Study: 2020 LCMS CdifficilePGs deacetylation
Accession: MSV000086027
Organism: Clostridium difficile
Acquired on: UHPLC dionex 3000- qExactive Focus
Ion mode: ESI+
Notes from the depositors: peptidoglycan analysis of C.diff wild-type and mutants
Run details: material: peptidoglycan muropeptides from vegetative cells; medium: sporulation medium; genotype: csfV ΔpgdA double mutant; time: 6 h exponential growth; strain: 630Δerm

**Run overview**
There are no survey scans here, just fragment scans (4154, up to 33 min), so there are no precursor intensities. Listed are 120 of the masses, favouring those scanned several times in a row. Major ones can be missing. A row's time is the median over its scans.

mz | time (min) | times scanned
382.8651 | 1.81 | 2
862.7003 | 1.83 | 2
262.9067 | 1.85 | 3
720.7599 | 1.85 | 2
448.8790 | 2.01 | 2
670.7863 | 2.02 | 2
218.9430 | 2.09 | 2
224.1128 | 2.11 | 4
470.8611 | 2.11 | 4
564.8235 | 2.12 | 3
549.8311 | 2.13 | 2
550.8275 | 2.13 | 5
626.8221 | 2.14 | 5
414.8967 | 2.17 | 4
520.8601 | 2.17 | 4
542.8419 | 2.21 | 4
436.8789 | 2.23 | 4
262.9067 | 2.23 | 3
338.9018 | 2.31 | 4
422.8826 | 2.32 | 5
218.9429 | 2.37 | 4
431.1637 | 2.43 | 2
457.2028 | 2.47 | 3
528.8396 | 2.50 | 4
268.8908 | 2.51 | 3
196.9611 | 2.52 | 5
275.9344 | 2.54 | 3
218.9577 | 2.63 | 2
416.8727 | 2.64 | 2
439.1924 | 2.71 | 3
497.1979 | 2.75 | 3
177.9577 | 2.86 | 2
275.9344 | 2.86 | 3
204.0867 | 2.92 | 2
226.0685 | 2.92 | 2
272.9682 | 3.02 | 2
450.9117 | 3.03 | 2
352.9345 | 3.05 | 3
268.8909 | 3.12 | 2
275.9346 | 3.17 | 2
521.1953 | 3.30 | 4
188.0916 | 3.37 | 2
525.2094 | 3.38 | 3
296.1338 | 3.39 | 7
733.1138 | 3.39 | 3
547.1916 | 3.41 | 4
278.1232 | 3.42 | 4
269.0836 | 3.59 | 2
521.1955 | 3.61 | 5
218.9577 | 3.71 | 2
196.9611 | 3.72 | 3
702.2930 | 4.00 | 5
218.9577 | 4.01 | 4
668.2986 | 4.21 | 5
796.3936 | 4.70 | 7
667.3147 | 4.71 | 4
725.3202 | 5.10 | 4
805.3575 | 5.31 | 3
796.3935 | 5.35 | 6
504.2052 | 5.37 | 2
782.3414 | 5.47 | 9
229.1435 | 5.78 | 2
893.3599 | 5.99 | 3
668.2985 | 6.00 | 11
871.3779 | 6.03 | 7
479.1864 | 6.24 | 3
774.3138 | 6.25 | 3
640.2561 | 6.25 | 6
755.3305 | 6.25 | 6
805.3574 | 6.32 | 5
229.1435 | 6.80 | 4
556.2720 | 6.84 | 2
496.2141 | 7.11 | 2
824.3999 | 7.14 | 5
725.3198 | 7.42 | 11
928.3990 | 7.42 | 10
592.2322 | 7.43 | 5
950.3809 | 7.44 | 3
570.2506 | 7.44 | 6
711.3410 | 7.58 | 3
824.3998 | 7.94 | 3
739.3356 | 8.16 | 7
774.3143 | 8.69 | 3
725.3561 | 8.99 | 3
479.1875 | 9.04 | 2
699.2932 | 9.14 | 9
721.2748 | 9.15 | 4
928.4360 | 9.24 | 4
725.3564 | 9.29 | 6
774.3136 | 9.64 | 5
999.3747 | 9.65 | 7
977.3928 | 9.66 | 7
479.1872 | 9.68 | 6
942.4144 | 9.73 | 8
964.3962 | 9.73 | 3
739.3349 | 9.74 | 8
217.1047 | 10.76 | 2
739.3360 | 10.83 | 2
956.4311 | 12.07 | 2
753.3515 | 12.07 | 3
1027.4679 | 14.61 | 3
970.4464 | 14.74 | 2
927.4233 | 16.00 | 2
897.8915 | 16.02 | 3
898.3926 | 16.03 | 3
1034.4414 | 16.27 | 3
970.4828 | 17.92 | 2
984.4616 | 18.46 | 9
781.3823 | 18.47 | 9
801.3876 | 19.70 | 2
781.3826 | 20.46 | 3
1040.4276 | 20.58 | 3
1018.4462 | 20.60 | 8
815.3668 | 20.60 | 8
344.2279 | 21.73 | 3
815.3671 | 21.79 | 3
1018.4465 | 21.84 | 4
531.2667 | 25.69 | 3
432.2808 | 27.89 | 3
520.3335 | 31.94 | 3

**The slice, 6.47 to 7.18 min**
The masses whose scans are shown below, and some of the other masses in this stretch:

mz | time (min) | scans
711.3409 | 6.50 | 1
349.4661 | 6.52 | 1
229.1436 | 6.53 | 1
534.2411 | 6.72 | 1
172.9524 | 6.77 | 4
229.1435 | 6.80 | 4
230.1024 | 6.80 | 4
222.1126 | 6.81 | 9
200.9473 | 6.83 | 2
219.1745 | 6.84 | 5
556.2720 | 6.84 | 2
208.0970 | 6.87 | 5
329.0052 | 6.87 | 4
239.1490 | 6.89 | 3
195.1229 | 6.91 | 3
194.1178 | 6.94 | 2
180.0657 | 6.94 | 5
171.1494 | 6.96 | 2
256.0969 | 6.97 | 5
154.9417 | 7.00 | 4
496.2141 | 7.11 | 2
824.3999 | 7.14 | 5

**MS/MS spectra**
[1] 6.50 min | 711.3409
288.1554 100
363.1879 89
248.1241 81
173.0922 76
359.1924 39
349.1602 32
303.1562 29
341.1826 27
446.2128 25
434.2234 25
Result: Low-mass fragments fit 173.0922 C7H13N2O3+. Candidate ion formulas, none certain: C35H47N6O10+ 0.12.

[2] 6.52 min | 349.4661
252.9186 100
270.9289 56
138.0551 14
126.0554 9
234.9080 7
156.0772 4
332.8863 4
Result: Low-mass fragments fit 138.0551 C7H8NO2+, 126.0554 C6H8NO2+.

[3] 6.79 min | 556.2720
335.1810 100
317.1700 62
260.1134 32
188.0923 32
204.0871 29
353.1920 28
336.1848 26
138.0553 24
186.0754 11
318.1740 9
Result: Low-mass fragments fit 138.0553 C7H8NO2+.

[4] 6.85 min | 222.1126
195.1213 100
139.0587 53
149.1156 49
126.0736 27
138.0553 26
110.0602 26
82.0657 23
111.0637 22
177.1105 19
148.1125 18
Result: Low-mass fragments fit 148.1125 C10H14N+, 138.0553 C7H8NO2+, 110.0602 C6H8NO+, 82.0657 C5H8N+.

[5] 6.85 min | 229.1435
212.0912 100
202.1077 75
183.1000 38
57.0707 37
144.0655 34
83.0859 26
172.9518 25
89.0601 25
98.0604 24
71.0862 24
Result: Best ion formula, uncertain: C10H22NaO4+. The call may need more than this one scan.

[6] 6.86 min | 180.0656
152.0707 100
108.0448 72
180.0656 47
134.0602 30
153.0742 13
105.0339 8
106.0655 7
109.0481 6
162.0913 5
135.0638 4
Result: Ion C9H10NO3+, likely [M+H]+ of C9H9NO3; structure open.
Peak assignments: 105.0339: C7H5O+ (loss of C2H5NO2) | 106.0655: C7H8N+ (loss of C2H2O3) | 108.0448: C6H6NO+ (loss of C3H4O2) | 134.0602: C8H8NO+ (loss of CH2O2) | 152.0707: C8H10NO2+ (loss of CO) | 180.0656: C9H10NO3+ (precursor)

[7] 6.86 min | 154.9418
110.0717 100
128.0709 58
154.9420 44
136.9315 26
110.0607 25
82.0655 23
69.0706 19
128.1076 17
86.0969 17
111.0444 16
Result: Unassigned.

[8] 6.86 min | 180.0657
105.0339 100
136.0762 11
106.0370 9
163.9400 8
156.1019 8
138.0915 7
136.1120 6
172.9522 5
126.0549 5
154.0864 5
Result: Low-mass fragments fit 136.0762 C8H10NO+, 126.0549 C6H8NO2+.

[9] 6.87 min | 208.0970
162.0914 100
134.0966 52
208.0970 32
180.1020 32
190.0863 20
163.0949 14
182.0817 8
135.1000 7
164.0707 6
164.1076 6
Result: Ion C11H14NO3+, likely [M+H]+ of C11H13NO3; structure open.
Peak assignments: 134.0966: C9H12N+ (loss of C2H2O3) | 162.0914: C10H12NO+ (loss of CH2O2) | 164.0707: C9H10NO2+ (loss of C2H4O) | 164.1076: C10H14NO+ (loss of CO2) | 180.1020: C10H14NO2+ (loss of CO) | 182.0817: C9H12NO3+ (loss of C2H2) | 190.0863: C11H12NO2+ (loss of H2O) | 208.0970: C11H14NO3+ (precursor)

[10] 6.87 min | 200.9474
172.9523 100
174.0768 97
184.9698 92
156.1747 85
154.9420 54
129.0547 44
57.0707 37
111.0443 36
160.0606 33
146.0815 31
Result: Unassigned.

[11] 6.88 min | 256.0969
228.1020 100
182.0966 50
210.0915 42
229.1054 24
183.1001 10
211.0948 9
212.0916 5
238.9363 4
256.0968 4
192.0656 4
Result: Best ion formula, uncertain: C15H14NO3+.
Peak assignments: 182.0966: C13H12N+ (loss of C2H2O3) | 210.0915: C14H12NO+ (loss of CH2O2) | 228.1020: C14H14NO2+ (loss of CO) | 256.0968: C15H14NO3+ (precursor)

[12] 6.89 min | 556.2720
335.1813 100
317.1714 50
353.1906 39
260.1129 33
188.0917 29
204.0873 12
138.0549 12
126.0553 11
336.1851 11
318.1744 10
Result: Best ion formula, uncertain: C26H42N3O8S+. The call may need more than this one scan.
Peak assignments: 126.0553: C6H8NO2+ | 138.0549: C7H8NO2+ | 188.0917: C8H14NO4+ | 204.0873: C8H14NO5+ | 260.1129: C11H18NO6+ | 317.1714: C14H25N2O6+ | 335.1813: C14H27N2O7+ | 353.1906: C18H29N2O3S+

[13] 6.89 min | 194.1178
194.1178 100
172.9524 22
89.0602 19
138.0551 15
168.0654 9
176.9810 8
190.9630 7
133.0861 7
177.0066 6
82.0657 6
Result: Ion C11H16NO2+, likely [M+H]+ of C11H15NO2; structure open.

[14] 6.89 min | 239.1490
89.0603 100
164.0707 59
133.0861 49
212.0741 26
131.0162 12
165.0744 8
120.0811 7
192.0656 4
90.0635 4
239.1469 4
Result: Low-mass fragments fit 133.0861 C6H13O3+, 120.0811 C8H10N+, 89.0603 C4H9O2+. Possible markers: 133.0861 (polyethylene glycol unit), 89.0603 (polyethylene glycol unit).

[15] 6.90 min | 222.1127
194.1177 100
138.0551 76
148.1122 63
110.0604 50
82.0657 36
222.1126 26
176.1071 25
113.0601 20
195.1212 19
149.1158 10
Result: Ion C12H16NO3+, likely [M+H]+ of C12H15NO3; structure open.
Peak assignments: 82.0657: C5H8N+ (loss of C7H8O3) | 110.0604: C6H8NO+ (loss of C6H8O2) | 113.0601: C6H9O2+ (loss of C6H7NO) | 138.0551: C7H8NO2+ (loss of C5H8O) | 148.1122: C10H14N+ (loss of C2H2O3) | 176.1071: C11H14NO+ (loss of CH2O2) | 194.1177: C11H16NO2+ (loss of CO) | 222.1126: C12H16NO3+ (precursor)

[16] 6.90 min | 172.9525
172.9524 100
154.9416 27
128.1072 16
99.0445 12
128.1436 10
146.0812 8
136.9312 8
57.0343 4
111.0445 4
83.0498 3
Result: Precursor loses H2O to 154.9416, 2 H2O to 136.9312.

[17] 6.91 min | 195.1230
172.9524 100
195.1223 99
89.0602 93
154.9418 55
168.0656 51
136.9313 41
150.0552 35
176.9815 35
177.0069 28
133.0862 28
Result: Low-mass fragments fit 133.0862 C6H13O3+, 89.0602 C4H9O2+. Possible markers: 133.0862 (polyethylene glycol unit), 89.0602 (polyethylene glycol unit).

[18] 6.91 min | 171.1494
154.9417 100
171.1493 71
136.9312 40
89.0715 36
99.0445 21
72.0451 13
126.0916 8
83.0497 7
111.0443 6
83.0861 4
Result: Low-mass fragments fit 126.0916 C7H12NO+, 89.0715 C3H9N2O+, 83.0497 C5H7O+.

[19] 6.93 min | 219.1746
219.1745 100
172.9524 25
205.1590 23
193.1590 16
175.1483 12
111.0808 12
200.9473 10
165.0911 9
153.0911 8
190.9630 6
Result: Composition C15H23O+; not identified further.
Peak assignments: 111.0808: C7H11O+ (loss of C8H12) | 175.1483: C13H19+ (loss of C2H4O) | 193.1590: C13H21O+ (loss of C2H2) | 205.1590: C14H21O+ (loss of CH2) | 219.1745: C15H23O+ (precursor)

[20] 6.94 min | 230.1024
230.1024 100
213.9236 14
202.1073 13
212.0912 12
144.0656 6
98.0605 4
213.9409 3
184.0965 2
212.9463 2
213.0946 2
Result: Ion C10H16NO5+, likely [M+H]+ of C10H15NO5; structure open.
Peak assignments: 98.0605: C5H8NO+ (loss of C5H8O4) | 144.0656: C6H10NO3+ (loss of C4H6O2) | 184.0965: C9H14NO3+ (loss of CH2O2) | 202.1073: C9H16NO4+ (loss of CO) | 212.0912: C10H14NO4+ (loss of H2O) | 230.1024: C10H16NO5+ (precursor)

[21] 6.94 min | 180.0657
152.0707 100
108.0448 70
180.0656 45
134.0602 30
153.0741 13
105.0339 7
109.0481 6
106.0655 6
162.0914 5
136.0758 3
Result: Ion C9H10NO3+, likely [M+H]+ of C9H9NO3; structure open.
Peak assignments: 105.0339: C7H5O+ (loss of C2H5NO2) | 106.0655: C7H8N+ (loss of C2H2O3) | 108.0448: C6H6NO+ (loss of C3H4O2) | 134.0602: C8H8NO+ (loss of CH2O2) | 152.0707: C8H10NO2+ (loss of CO) | 180.0656: C9H10NO3+ (precursor)

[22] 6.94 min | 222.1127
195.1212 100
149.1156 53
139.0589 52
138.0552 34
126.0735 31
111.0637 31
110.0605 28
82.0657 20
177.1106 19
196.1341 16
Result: Low-mass fragments fit 138.0552 C7H8NO2+, 110.0605 C6H8NO+, 82.0657 C5H8N+.

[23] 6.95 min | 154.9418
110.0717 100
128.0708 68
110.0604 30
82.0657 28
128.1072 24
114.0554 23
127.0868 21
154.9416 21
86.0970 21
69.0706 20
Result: Unassigned.

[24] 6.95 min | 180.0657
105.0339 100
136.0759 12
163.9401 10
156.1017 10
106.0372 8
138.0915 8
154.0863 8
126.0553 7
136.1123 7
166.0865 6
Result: Low-mass fragments fit 136.0759 C8H10NO+, 126.0553 C6H8NO2+.

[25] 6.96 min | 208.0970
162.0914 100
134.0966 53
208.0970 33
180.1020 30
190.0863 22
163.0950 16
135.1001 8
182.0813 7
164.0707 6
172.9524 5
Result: Ion C11H14NO3+, likely [M+H]+ of C11H13NO3; structure open.
Peak assignments: 134.0966: C9H12N+ (loss of C2H2O3) | 162.0914: C10H12NO+ (loss of CH2O2) | 164.0707: C9H10NO2+ (loss of C2H4O) | 180.1020: C10H14NO2+ (loss of CO) | 182.0813: C9H12NO3+ (loss of C2H2) | 190.0863: C11H12NO2+ (loss of H2O) | 208.0970: C11H14NO3+ (precursor)

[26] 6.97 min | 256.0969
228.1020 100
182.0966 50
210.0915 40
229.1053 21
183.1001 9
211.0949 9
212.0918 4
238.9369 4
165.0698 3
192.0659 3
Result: Best ion formula, uncertain: C15H14NO3+.
Peak assignments: 182.0966: C13H12N+ (loss of C2H2O3) | 210.0915: C14H12NO+ (loss of CH2O2) | 228.1020: C14H14NO2+ (loss of CO)

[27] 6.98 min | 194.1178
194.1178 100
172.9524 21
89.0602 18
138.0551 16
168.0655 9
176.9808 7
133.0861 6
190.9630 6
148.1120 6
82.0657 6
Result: Ion C11H16NO2+, likely [M+H]+ of C11H15NO2; structure open.

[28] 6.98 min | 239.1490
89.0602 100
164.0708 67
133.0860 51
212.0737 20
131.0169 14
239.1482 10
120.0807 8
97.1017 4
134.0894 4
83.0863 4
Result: Low-mass fragments fit 133.0860 C6H13O3+, 120.0807 C8H10N+, 89.0602 C4H9O2+. Possible markers: 133.0860 (polyethylene glycol unit), 89.0602 (polyethylene glycol unit).

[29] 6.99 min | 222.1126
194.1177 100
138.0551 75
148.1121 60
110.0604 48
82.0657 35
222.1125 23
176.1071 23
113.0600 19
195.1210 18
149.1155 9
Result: Ion C12H16NO3+, likely [M+H]+ of C12H15NO3; structure open.
Peak assignments: 82.0657: C5H8N+ (loss of C7H8O3) | 110.0604: C6H8NO+ (loss of C6H8O2) | 113.0600: C6H9O2+ (loss of C6H7NO) | 138.0551: C7H8NO2+ (loss of C5H8O) | 148.1121: C10H14N+ (loss of C2H2O3) | 176.1071: C11H14NO+ (loss of CH2O2) | 194.1177: C11H16NO2+ (loss of CO) | 222.1125: C12H16NO3+ (precursor)

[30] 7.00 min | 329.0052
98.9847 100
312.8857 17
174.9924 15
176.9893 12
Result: Tentatively sultiame, NS(=O)(=O)c1ccc(N2CCCCS2(=O)=O)cc1 (C10H14N2O4S2, [M+K]+). Class: Benzene and substituted derivatives. This scan alone may not settle the call.
Peak assignments: 98.9847: C2H4KO2+ | 176.9893: C6H6KN2S+ (loss of C4H8O4S)
Candidates for C10H14N2O4S2 [M+K]+, with the chance of each: sultiame, NS(=O)(=O)c1ccc(N2CCCCS2(=O)=O)cc1: 0.55 | other: 0.45

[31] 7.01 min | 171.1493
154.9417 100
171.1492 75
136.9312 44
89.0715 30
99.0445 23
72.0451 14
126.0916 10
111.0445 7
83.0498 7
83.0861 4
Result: Low-mass fragments fit 126.0916 C7H12NO+, 89.0715 C3H9N2O+, 83.0498 C5H7O+, 72.0451 C3H6NO+.

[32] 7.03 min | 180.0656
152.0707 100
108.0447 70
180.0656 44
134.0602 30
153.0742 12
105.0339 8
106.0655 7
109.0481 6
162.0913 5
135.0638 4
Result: Ion C9H10NO3+, likely [M+H]+ of C9H9NO3; structure open.
Peak assignments: 105.0339: C7H5O+ (loss of C2H5NO2) | 106.0655: C7H8N+ (loss of C2H2O3) | 108.0447: C6H6NO+ (loss of C3H4O2) | 134.0602: C8H8NO+ (loss of CH2O2) | 152.0707: C8H10NO2+ (loss of CO) | 180.0656: C9H10NO3+ (precursor)

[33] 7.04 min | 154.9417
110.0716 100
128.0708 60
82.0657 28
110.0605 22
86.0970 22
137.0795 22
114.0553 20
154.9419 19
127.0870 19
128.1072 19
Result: Not annotated.

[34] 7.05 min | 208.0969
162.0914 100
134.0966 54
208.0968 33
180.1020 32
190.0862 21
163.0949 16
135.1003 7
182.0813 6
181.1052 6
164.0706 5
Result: Ion C11H14NO3+, likely [M+H]+ of C11H13NO3; structure open.
Peak assignments: 134.0966: C9H12N+ (loss of C2H2O3) | 162.0914: C10H12NO+ (loss of CH2O2) | 164.0706: C9H10NO2+ (loss of C2H4O) | 180.1020: C10H14NO2+ (loss of CO) | 182.0813: C9H12NO3+ (loss of C2H2) | 190.0862: C11H12NO2+ (loss of H2O) | 208.0968: C11H14NO3+ (precursor)

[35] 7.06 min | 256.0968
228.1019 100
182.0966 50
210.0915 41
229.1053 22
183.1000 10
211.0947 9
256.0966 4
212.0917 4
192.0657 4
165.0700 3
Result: Best ion formula, uncertain: C15H14NO3+.
Peak assignments: 182.0966: C13H12N+ (loss of C2H2O3) | 210.0915: C14H12NO+ (loss of CH2O2) | 228.1019: C14H14NO2+ (loss of CO) | 256.0966: C15H14NO3+ (precursor)

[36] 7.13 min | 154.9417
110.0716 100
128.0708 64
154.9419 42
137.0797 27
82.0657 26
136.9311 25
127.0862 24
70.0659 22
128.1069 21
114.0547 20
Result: Precursor loses H2O to 136.9311.

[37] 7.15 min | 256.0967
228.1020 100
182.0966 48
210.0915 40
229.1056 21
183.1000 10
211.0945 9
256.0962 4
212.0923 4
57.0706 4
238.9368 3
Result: Best ion formula, uncertain: C15H14NO3+.
Peak assignments: 182.0966: C13H12N+ (loss of C2H2O3) | 210.0915: C14H12NO+ (loss of CH2O2) | 228.1020: C14H14NO2+ (loss of CO) | 256.0962: C15H14NO3+ (precursor)

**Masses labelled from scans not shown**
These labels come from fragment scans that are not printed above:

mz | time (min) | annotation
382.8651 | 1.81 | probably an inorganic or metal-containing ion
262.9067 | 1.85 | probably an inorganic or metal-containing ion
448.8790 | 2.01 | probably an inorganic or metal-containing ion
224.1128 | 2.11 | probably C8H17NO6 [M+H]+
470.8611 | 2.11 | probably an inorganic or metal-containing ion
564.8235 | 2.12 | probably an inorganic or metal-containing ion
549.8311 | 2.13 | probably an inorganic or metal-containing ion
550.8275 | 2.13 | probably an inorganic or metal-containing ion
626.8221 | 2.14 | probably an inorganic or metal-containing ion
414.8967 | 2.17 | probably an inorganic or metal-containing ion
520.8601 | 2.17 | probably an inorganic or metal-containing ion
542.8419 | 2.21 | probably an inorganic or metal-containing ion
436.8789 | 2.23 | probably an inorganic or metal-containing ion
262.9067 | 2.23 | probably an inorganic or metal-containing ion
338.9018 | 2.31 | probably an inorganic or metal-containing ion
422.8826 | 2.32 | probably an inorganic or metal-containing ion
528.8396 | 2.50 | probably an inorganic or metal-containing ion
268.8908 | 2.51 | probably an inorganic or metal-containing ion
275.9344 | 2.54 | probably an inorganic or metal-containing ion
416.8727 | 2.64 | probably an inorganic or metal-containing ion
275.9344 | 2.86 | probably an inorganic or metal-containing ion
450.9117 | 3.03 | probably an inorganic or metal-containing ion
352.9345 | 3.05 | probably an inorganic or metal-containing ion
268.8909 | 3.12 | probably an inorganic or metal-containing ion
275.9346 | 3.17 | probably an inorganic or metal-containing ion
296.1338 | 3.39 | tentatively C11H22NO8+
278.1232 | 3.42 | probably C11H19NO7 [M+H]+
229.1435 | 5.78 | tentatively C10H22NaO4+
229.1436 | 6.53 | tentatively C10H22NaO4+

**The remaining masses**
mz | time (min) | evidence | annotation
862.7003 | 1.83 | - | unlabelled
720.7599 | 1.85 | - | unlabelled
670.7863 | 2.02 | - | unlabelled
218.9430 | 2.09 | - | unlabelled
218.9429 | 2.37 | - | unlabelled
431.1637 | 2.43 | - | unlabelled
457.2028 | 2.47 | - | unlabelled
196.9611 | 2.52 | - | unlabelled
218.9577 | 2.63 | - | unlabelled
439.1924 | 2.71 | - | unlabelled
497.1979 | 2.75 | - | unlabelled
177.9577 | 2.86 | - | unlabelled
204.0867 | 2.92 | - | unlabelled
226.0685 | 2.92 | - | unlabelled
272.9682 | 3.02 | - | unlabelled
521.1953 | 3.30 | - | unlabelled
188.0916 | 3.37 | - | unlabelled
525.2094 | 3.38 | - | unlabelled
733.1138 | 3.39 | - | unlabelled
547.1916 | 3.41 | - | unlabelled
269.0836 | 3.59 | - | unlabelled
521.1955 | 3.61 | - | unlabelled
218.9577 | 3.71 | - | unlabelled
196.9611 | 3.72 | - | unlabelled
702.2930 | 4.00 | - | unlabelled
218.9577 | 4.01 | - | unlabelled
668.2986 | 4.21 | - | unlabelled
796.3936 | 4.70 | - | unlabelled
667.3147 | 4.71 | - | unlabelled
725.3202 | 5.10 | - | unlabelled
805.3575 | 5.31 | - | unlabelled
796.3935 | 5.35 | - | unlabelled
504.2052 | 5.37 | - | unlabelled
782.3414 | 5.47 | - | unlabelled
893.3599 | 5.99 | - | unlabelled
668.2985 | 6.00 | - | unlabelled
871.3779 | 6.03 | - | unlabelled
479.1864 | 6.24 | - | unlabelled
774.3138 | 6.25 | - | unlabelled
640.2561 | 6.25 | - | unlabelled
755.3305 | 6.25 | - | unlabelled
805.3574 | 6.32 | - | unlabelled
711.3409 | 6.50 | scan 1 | unlabelled
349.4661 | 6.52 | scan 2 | unlabelled
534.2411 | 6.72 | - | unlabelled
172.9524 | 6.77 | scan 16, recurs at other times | unlabelled (perhaps background, or a peak's tail)
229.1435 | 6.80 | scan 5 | tentatively C10H22NaO4+
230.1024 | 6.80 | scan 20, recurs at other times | probably C10H15NO5 [M+H]+ (perhaps background, or a peak's tail)
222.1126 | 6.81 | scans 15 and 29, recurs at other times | probably C12H15NO3 [M+H]+ (perhaps background, or a peak's tail)
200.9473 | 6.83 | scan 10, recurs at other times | unlabelled (perhaps background, or a peak's tail)
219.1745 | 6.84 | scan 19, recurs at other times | C15H23O+ (perhaps background, or a peak's tail)
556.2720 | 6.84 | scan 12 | tentatively C26H42N3O8S+
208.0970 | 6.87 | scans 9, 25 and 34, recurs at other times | probably C11H13NO3 [M+H]+ (perhaps background, or a peak's tail)
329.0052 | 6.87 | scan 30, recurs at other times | tentatively sultiame, C10H14N2O4S2 [M+K]+ (perhaps background, or a peak's tail)
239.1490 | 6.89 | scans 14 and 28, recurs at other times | unlabelled (perhaps background, or a peak's tail)
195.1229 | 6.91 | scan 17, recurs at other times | unlabelled (perhaps background, or a peak's tail)
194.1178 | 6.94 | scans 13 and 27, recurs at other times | probably C11H15NO2 [M+H]+ (perhaps background, or a peak's tail)
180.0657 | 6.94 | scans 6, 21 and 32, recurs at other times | probably C9H9NO3 [M+H]+ (perhaps background, or a peak's tail)
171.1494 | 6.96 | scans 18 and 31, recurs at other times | unlabelled (perhaps background, or a peak's tail)
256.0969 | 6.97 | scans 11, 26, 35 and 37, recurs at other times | tentatively C15H14NO3+ (perhaps background, or a peak's tail)
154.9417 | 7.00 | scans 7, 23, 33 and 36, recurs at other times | unlabelled (perhaps background, or a peak's tail)
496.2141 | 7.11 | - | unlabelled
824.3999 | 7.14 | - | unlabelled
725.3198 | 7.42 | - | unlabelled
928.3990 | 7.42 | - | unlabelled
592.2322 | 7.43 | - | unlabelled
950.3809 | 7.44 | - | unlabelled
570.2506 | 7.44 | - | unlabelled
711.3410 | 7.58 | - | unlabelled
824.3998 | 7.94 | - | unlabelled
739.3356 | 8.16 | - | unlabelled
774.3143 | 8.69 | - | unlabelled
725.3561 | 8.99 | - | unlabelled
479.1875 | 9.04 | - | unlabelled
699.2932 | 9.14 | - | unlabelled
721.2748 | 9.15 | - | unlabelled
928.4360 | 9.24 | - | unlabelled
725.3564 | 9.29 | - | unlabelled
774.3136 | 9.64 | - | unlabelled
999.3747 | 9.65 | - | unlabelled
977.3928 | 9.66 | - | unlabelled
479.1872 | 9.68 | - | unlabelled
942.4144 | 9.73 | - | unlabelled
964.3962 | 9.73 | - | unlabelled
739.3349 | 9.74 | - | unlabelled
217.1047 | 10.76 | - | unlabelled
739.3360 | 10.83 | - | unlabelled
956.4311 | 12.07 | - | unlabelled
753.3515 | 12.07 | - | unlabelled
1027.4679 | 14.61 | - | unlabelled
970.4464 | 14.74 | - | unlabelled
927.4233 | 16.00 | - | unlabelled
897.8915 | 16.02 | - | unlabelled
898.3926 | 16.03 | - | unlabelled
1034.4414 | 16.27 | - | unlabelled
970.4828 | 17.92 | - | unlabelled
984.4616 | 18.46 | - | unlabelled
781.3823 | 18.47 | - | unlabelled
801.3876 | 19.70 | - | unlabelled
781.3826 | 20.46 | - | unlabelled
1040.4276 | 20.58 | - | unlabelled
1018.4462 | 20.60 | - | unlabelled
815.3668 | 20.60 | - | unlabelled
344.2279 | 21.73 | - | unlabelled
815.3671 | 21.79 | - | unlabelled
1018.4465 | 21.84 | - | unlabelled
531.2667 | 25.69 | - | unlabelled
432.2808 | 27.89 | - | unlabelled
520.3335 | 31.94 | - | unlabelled